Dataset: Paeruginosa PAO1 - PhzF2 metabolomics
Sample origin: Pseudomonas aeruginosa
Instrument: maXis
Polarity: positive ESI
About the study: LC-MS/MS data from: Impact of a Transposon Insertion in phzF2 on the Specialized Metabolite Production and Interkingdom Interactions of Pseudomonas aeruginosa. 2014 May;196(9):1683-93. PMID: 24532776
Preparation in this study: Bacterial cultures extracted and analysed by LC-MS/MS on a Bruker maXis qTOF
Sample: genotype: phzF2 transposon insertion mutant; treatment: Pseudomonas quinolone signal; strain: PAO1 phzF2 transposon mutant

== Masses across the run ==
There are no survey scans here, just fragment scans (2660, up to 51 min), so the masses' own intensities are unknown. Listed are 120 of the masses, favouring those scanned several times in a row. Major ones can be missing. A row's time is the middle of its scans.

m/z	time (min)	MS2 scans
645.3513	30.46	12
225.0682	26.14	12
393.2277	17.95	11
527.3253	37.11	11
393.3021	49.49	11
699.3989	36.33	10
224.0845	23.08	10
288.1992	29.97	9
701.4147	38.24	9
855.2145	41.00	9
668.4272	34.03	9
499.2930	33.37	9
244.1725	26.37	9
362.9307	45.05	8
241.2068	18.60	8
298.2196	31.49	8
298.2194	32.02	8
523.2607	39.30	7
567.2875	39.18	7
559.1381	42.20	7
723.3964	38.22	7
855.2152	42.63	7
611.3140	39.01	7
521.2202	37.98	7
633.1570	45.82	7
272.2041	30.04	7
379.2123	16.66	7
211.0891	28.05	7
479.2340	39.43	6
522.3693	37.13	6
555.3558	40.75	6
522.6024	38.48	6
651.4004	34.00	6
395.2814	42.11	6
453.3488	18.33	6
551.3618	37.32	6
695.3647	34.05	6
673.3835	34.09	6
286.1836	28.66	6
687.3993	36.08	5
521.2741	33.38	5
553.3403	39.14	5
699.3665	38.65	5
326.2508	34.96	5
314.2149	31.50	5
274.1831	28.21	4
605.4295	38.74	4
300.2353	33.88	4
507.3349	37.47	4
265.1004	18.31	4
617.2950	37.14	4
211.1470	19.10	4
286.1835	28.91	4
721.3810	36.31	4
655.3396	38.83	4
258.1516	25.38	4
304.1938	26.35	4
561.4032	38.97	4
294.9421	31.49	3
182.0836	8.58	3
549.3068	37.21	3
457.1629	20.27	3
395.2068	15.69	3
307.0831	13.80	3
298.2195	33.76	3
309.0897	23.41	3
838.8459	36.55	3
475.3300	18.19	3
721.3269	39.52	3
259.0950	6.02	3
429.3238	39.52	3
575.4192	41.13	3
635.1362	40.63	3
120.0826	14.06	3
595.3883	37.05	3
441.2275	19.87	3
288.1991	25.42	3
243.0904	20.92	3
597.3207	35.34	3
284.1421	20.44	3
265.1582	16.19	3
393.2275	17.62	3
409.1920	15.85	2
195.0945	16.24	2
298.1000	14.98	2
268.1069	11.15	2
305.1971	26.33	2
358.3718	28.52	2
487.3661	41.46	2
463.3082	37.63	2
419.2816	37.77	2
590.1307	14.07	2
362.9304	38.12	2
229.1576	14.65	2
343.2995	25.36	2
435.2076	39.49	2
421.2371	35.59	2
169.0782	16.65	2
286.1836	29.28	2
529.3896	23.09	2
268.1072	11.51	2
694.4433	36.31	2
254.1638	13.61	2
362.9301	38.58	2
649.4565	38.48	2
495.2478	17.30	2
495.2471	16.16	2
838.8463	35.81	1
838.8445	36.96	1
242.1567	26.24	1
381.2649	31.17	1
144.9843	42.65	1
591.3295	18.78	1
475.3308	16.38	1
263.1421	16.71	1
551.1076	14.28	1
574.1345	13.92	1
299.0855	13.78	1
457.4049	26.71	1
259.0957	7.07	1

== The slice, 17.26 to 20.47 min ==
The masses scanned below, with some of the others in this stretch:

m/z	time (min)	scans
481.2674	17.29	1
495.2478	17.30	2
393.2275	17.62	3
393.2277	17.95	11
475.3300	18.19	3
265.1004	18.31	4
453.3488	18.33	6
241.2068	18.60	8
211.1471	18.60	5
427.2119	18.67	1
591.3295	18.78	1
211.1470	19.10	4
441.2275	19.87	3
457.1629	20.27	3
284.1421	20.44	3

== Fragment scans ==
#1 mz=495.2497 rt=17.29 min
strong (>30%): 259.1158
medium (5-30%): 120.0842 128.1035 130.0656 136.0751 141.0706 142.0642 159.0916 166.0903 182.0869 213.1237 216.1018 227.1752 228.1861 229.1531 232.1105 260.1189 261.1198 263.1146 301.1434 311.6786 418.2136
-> Small ions: 141.0706 C11H9+, 130.0656 C9H8N+.

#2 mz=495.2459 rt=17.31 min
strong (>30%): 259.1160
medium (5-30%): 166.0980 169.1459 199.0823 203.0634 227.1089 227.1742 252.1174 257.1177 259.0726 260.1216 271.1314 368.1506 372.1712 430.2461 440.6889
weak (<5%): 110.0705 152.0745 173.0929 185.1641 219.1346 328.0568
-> Ion formula probably C23H35N4O8+. This spectrum alone may not be enough to confirm it.
Peak assignments: 368.1506: C21H22NO5+ | 259.0726: C13H11N2O4+ | 257.1177: C16H17O3+ | 252.1174: C8H18N3O6+ | 227.1742: C12H23N2O2+ | 227.1089: C15H15O2+ | 219.1346: C9H19N2O4+ | 185.1641: C10H21N2O+ | 173.0929: C7H13N2O3+ | 169.1459: C8H17N4+ | 166.0980: C8H12N3O+ | 110.0705: C5H8N3+

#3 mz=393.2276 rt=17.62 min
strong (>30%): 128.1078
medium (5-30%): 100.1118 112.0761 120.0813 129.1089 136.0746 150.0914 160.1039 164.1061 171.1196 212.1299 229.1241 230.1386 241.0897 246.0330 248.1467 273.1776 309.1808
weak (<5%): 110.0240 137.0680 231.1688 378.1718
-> Small ions: 120.0813 C8H10N+, 100.1118 C6H14N+.

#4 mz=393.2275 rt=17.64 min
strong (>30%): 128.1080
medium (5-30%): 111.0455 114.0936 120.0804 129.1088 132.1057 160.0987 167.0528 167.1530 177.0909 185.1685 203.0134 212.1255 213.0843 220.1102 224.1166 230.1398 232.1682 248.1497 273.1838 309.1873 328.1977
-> Small ions: 111.0455 C6H7O2+.

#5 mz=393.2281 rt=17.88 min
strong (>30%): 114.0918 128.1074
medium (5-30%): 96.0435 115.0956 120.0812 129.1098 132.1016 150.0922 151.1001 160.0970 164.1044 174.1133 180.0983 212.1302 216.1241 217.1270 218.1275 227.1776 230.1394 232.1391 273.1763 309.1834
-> Small ions: 120.0812 C8H10N+.

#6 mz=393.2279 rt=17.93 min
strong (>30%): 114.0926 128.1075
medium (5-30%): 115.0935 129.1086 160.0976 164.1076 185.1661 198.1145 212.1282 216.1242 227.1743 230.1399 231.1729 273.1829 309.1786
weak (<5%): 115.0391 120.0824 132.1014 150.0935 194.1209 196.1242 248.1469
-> Ion formula probably C17H33N2O8+. Class: Carboxylic acids and derivatives.
Peak assignments: 273.1829: C13H25N2O4+ | 231.1729: C16H23O+ | 230.1399: C11H20NO4+ | 227.1743: C12H23N2O2+ | 216.1242: C10H18NO4+ | 212.1282: C11H18NO3+ | 185.1661: C10H21N2O+ | 164.1076: C10H14NO+ | 160.0976: C7H14NO3+ | 132.1014: C6H14NO2+ | 128.1075: C7H14NO+ | 114.0926: C6H12NO+

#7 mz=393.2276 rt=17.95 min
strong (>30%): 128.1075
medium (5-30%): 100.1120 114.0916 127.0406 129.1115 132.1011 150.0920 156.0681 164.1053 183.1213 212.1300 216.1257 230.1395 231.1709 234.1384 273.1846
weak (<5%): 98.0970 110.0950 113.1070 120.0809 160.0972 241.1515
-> Ion formula probably C17H33N2O8+. Class: Carboxylic acids and derivatives.
Peak assignments: 231.1709: C11H23N2O3+ | 230.1395: C11H20NO4+ | 212.1300: C11H18NO3+ | 160.0972: C7H14NO3+ | 150.0920: C9H12NO+ | 132.1011: C6H14NO2+ | 128.1075: C7H14NO+ | 127.0406: C6H7O3+ | 120.0809: C8H10N+ | 114.0916: C6H12NO+ | 100.1120: C6H14N+ | 98.0970: C6H12N+

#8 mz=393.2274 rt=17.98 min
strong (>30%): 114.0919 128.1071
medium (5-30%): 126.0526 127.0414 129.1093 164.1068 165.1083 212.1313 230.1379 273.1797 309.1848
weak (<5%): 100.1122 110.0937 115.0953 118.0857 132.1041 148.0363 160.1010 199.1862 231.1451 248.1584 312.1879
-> Ion formula probably C17H33N2O8+.
Peak assignments: 273.1797: C13H25N2O4+ | 230.1379: C11H20NO4+ | 164.1068: C10H14NO+ | 128.1071: C7H14NO+ | 118.0857: C5H12NO2+ | 114.0919: C6H12NO+ | 100.1122: C6H14N+

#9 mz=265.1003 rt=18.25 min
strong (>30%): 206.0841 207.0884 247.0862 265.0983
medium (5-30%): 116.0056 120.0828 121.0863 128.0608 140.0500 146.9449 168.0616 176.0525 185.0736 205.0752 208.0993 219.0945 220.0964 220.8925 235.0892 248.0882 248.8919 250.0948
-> Ion formula probably C16H13N2O2+. A better scan would help confirm this.
Peak assignments: 265.0983: C16H13N2O2+ precursor | 247.0862: C16H11N2O+ (loss of H2O) | 205.0752: C14H9N2+ (loss of C2H4O2) | 140.0500: C10H6N+
Possible structures for C16H12N2O2 [M+H]+ (probability): [2-(9H-pyrido[3,4-b]indol-1-yl)furan-3-yl]methanol, OCc1ccoc1-c1nccc2c1[nH]c1ccccc12: 14% | Perlolyrine, OCc1ccc(-c2nccc3c2[nH]c2ccccc23)o1: 14% | OCc1ccc(-c2nccc3[nH]c4ccccc4c23)o1: 4% | something else: 68%

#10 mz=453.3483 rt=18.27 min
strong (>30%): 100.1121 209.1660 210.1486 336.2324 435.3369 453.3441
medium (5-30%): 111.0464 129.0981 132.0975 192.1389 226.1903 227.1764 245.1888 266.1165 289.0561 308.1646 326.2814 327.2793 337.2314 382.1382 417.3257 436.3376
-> Ion formula C24H45N4O4+; adduct and structure open. Class: Lactams. A better scan would help confirm this.
Peak assignments: 453.3441: C24H45N4O4+ precursor | 435.3369: C24H43N4O3+ (loss of H2O) | 417.3257: C24H41N4O2+ (loss of 2 H2O) | 327.2793: C22H35N2+ | 227.1764: C12H23N2O2+ | 226.1903: C12H24N3O+ | 210.1486: C12H20NO2+ | 209.1660: C12H21N2O+ | 192.1389: C12H18NO+ | 100.1121: C6H14N+

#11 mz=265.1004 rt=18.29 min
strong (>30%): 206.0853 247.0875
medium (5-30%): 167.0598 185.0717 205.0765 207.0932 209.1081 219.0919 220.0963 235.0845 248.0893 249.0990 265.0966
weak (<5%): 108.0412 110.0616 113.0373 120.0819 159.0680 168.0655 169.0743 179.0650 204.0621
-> Likely Perlolyrine, OCc1ccc(-c2nccc3c2[nH]c2ccccc23)o1 (C16H12N2O2, [M+H]+).
Peak assignments: 265.0966: C16H13N2O2+ precursor | 247.0875: C16H11N2O+ (loss of H2O) | 235.0845: C15H11N2O+ (loss of CH2O) | 219.0919: C15H11N2+ (loss of CH2O2) | 209.1081: C14H13N2+ (loss of C2O2) | 207.0932: C14H11N2+ (loss of C2H2O2) | 205.0765: C14H9N2+ (loss of C2H4O2) | 185.0717: C11H9N2O+ (loss of C5H4O) | 167.0598: C11H7N2+ (*c1nccc2c1[nH]c1ccccc12)
Possible structures for C16H12N2O2 [M+H]+ (probability): Perlolyrine, OCc1ccc(-c2nccc3c2[nH]c2ccccc23)o1: 73% | something else: 27%

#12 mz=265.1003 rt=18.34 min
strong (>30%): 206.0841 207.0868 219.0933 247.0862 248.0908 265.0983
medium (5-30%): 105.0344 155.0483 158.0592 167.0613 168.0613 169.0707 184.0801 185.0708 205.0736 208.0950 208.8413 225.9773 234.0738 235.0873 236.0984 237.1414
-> Likely Perlolyrine, OCc1ccc(-c2nccc3c2[nH]c2ccccc23)o1 (C16H12N2O2, [M+H]+).
Peak assignments: 265.0983: C16H13N2O2+ precursor | 247.0862: C16H11N2O+ (loss of H2O) | 235.0873: C15H11N2O+ (loss of CH2O) | 219.0933: C15H11N2+ (loss of CH2O2) | 185.0708: C11H9N2O+ (loss of C5H4O) | 167.0613: C11H7N2+ (*c1nccc2c1[nH]c1ccccc12) | 158.0592: C10H8NO+ | 155.0483: C11H7O+ | 105.0344: C7H5O+
Possible structures for C16H12N2O2 [M+H]+ (probability): Perlolyrine, OCc1ccc(-c2nccc3c2[nH]c2ccccc23)o1: 71% | something else: 29%

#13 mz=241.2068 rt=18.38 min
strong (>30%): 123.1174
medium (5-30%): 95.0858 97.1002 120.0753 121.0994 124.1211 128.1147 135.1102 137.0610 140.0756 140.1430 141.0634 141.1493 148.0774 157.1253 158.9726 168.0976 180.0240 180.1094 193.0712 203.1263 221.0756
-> Unknown.

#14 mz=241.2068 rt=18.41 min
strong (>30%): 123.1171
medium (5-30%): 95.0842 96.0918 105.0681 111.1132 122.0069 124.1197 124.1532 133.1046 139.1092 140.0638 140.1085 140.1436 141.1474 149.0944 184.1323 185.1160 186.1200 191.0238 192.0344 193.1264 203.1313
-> Unknown.

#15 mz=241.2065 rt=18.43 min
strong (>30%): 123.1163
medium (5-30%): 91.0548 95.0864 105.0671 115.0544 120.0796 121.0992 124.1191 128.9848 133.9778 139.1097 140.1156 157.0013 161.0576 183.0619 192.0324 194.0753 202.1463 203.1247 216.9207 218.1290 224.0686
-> No annotation.

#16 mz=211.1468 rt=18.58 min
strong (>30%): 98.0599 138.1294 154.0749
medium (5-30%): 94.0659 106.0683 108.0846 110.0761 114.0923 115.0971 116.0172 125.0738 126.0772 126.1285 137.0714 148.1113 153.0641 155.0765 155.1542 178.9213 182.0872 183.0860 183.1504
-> Tentatively Cyclo(proline-leucine), CC(C)CC1NC(=O)C2CCCN2C1=O or a related isomer (C11H18N2O2, [M+H]+). Class: Carboxylic acids and derivatives.
Peak assignments: 183.1504: C10H19N2O+ (loss of CO) | 155.1542: C9H19N2+ (loss of C2O2) | 148.1113: C10H14N+ (loss of CH5NO2) | 138.1294: C9H16N+ (loss of C2H3NO2) | 137.0714: C7H9N2O+ (loss of C4H10O) | 126.1285: C8H16N+ (loss of C3H3NO2) | 114.0923: C6H12NO+ (loss of C5H7NO) | 98.0599: C5H8NO+ | 94.0659: C6H8N+

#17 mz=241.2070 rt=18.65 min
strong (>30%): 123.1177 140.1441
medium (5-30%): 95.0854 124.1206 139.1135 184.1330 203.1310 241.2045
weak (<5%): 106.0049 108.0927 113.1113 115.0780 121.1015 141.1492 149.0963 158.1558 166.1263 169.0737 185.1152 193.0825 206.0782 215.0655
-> Unassigned.

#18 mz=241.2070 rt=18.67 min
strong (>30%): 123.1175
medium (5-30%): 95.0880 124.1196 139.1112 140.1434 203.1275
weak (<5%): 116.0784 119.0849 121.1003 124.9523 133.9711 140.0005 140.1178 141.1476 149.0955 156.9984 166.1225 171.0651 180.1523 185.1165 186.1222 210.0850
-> Unknown.

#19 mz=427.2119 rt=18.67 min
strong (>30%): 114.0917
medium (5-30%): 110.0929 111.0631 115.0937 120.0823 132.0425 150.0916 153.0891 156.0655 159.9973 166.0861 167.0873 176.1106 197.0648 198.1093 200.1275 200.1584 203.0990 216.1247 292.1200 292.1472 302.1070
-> No annotation.

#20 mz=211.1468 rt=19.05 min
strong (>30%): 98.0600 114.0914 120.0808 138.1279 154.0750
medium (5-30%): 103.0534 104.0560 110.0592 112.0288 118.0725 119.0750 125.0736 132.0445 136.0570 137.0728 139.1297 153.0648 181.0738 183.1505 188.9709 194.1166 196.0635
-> [M+H]+ of C11H18N2O2; probably Cyclo(proline-leucine), CC(C)CC1NC(=O)C2CCCN2C1=O or a near isomer. A better scan would help confirm this.
Peak assignments: 194.1166: C11H16NO2+ (loss of NH3) | 183.1505: C10H19N2O+ (loss of CO) | 153.0648: C7H9N2O2+ (loss of C4H10) | 138.1279: C9H16N+ (loss of C2H3NO2) | 120.0808: C8H10N+ (loss of C3H9NO2) | 114.0914: C6H12NO+ (loss of C5H7NO) | 110.0592: C6H8NO+ | 103.0534: C8H7+ | 98.0600: C5H8NO+
Possible structures for C11H18N2O2 [M+H]+ (probability): Cyclo(proline-leucine), CC(C)CC1NC(=O)C2CCCN2C1=O: 30% | something else: 70%

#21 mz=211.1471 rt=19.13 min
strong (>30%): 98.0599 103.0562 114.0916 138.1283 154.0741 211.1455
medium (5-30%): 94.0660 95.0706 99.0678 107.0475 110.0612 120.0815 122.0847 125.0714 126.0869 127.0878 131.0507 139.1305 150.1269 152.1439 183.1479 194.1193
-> [M+H]+ of C11H18N2O2; probably Cyclo(proline-leucine), CC(C)CC1NC(=O)C2CCCN2C1=O or a near isomer.
Peak assignments: 211.1455: C11H19N2O2+ precursor | 194.1193: C11H16NO2+ (loss of NH3) | 183.1479: C10H19N2O+ (loss of CO) | 152.1439: C10H18N+ (loss of CHNO2) | 150.1269: C10H16N+ (loss of CH3NO2) | 138.1283: C9H16N+ (loss of C2H3NO2) | 127.0878: C6H11N2O+ (loss of C5H8O) | 125.0714: C6H9N2O+ (loss of C5H10O) | 120.0815: C8H10N+ (loss of C3H9NO2) | 114.0916: C6H12NO+ (loss of C5H7NO) | 110.0612: C6H8NO+ | 98.0599: C5H8NO+ | 94.0660: C6H8N+
Possible structures for C11H18N2O2 [M+H]+ (probability): Cyclo(proline-leucine), CC(C)CC1NC(=O)C2CCCN2C1=O: 33% | something else: 67%

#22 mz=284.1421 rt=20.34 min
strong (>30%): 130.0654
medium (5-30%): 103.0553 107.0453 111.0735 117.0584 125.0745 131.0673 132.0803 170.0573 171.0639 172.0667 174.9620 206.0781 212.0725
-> Ion C16H18N3O2+, likely [M+H]+ of C16H17N3O2; structure open. A better scan would help confirm this.
Peak assignments: 212.0725: C13H10NO2+ (loss of C3H8N2) | 132.0803: C9H10N+ | 130.0654: C9H8N+ | 103.0553: C8H7+
Possible structures for C16H17N3O2 [M+H]+ (probability): cyclo(L-Trp-L-Pro), O=C1NC(Cc2c[nH]c3ccccc23)C(=O)N2CCCC12: 13% | something else: 87%

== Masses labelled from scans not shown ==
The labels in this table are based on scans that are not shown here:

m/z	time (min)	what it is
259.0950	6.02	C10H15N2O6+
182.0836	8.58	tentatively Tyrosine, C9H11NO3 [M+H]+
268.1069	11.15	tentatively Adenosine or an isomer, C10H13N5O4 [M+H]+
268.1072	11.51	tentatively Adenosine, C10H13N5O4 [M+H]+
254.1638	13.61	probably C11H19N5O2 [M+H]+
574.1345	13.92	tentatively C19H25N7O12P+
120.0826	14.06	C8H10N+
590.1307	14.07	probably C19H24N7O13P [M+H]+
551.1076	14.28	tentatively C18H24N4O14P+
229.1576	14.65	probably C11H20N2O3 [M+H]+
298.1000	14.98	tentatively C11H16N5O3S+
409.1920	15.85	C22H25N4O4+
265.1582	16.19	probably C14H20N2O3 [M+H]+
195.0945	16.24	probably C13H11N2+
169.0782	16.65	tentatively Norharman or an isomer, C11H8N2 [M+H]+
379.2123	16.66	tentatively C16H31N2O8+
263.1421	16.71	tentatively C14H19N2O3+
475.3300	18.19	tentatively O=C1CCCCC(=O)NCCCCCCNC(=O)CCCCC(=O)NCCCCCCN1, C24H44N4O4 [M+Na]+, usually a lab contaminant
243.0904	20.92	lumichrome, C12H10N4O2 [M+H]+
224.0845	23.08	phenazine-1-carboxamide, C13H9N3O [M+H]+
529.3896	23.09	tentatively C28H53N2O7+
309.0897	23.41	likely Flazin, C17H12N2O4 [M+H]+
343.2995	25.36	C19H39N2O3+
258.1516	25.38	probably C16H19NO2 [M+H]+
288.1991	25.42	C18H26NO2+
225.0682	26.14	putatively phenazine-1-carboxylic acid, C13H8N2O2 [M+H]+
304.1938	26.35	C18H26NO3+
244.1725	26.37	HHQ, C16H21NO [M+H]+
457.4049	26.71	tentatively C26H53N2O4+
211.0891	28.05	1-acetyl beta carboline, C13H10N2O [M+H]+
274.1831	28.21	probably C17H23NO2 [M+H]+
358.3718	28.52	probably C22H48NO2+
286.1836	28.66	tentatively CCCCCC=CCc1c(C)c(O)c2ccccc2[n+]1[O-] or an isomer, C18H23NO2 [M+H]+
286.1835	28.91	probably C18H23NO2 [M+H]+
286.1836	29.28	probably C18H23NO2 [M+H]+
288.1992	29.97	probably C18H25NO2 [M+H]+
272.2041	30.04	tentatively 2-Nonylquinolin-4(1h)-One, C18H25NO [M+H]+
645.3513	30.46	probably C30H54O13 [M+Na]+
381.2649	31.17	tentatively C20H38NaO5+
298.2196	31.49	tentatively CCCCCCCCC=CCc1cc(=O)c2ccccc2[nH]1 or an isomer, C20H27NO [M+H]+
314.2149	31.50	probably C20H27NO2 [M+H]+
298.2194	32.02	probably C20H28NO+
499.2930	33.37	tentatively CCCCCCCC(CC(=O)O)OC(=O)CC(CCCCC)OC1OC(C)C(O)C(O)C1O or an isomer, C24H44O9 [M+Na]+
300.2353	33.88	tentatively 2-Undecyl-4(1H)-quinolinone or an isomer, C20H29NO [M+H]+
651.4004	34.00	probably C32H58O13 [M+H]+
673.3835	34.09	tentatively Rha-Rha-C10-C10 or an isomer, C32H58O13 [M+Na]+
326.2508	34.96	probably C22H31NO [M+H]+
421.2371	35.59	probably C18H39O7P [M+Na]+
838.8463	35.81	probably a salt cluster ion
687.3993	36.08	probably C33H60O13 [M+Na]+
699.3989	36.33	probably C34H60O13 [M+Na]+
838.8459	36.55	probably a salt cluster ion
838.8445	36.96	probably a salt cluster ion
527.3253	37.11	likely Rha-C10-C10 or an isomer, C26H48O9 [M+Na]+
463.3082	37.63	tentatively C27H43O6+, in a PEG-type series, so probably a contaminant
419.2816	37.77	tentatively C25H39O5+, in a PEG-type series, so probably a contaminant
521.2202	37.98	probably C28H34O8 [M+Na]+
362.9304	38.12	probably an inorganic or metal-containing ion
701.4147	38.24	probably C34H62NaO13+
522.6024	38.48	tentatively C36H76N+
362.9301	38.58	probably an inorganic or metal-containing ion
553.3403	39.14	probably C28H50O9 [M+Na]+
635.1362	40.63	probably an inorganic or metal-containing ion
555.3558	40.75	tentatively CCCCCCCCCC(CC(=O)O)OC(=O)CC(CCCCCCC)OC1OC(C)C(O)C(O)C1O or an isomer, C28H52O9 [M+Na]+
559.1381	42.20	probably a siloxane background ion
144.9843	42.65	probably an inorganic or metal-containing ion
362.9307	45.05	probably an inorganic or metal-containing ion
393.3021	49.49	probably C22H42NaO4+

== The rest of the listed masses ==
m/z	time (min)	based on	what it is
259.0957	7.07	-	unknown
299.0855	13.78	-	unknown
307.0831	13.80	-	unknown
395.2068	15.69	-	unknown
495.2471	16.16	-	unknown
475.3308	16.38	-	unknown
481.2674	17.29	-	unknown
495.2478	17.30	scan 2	tentatively C23H35N4O8+
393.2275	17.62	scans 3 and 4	unknown
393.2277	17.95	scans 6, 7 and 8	tentatively C17H33N2O8+
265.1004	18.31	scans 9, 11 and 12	likely Perlolyrine, C16H12N2O2 [M+H]+
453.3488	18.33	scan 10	probably C24H45N4O4+
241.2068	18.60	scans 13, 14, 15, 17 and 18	unknown
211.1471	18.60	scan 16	tentatively Cyclo(proline-leucine) or an isomer, C11H18N2O2 [M+H]+
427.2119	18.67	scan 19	unknown
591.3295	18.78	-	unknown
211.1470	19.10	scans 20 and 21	likely Cyclo(proline-leucine) or an isomer, C11H18N2O2 [M+H]+
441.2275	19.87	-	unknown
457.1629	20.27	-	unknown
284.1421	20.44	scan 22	probably C16H17N3O2 [M+H]+
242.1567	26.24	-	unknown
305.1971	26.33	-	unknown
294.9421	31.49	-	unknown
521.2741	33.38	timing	probably [M+2Na-H]+ of the molecule that gives 499.2930 (C24H44O9)
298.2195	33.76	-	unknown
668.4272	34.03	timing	probably [M+NH4]+ of the molecule that gives 673.3835 (tentatively Rha-Rha-C10-C10 or an isomer)
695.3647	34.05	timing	probably [M+2Na-H]+ of the molecule that gives 673.3835 (tentatively Rha-Rha-C10-C10 or an isomer)
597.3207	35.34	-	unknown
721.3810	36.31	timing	probably [M+2Na-H]+ of the molecule that gives 699.3989 (C34H60O13)
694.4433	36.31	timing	probably [M+NH4]+ of the molecule that gives 699.3989 (C34H60O13)
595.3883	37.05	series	probably a PEG-type polymer or detergent, in a series with steps of C2H4O
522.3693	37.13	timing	probably [M+NH4]+ of the molecule that gives 527.3253 (likely Rha-C10-C10 or an isomer)
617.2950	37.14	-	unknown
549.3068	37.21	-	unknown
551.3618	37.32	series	probably a PEG-type polymer or detergent, in a series with steps of C2H4O
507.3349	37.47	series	probably a PEG-type polymer or detergent, in a series with steps of C2H4O
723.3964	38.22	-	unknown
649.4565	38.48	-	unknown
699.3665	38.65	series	probably a PEG-type polymer or detergent, in a series with steps of C2H4O
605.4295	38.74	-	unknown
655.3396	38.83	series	probably a PEG-type polymer or detergent, in a series with steps of C2H4O
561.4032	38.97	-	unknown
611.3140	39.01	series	probably a PEG-type polymer or detergent, in a series with steps of C2H4O
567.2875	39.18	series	probably a PEG-type polymer or detergent, in a series with steps of C2H4O
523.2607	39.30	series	probably a PEG-type polymer or detergent, in a series with steps of C2H4O
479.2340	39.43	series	probably a PEG-type polymer or detergent, in a series with steps of C2H4O
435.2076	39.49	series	probably a PEG-type polymer or detergent, in a series with steps of C2H4O
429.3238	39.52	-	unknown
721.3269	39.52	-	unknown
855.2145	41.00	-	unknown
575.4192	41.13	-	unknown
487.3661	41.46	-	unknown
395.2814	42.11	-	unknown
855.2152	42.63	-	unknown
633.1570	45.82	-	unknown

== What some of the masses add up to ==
- At 33.37 min, 2 masses probably come from one molecule, tentatively CCCCCCCC(CC(=O)O)OC(=O)CC(CCCCC)OC1OC(C)C(O)C(O)C1O or an isomer (C24H44O9): 499.2930 [M+Na]+ and 521.2741 [M+2Na-H]+.
- At 34.09 min, 3 masses probably come from one molecule, tentatively Rha-Rha-C10-C10 or an isomer (C32H58O13): 673.3835 [M+Na]+, 668.4272 [M+NH4]+ and 695.3647 [M+2Na-H]+.
- At 36.33 min, 3 masses probably come from one molecule, C34H60O13: 699.3989 [M+Na]+, 694.4433 [M+NH4]+ and 721.3810 [M+2Na-H]+.
- At 37.11 min, 2 masses probably come from one molecule, likely Rha-C10-C10 or an isomer (C26H48O9): 527.3253 [M+Na]+ and 522.3693 [M+NH4]+.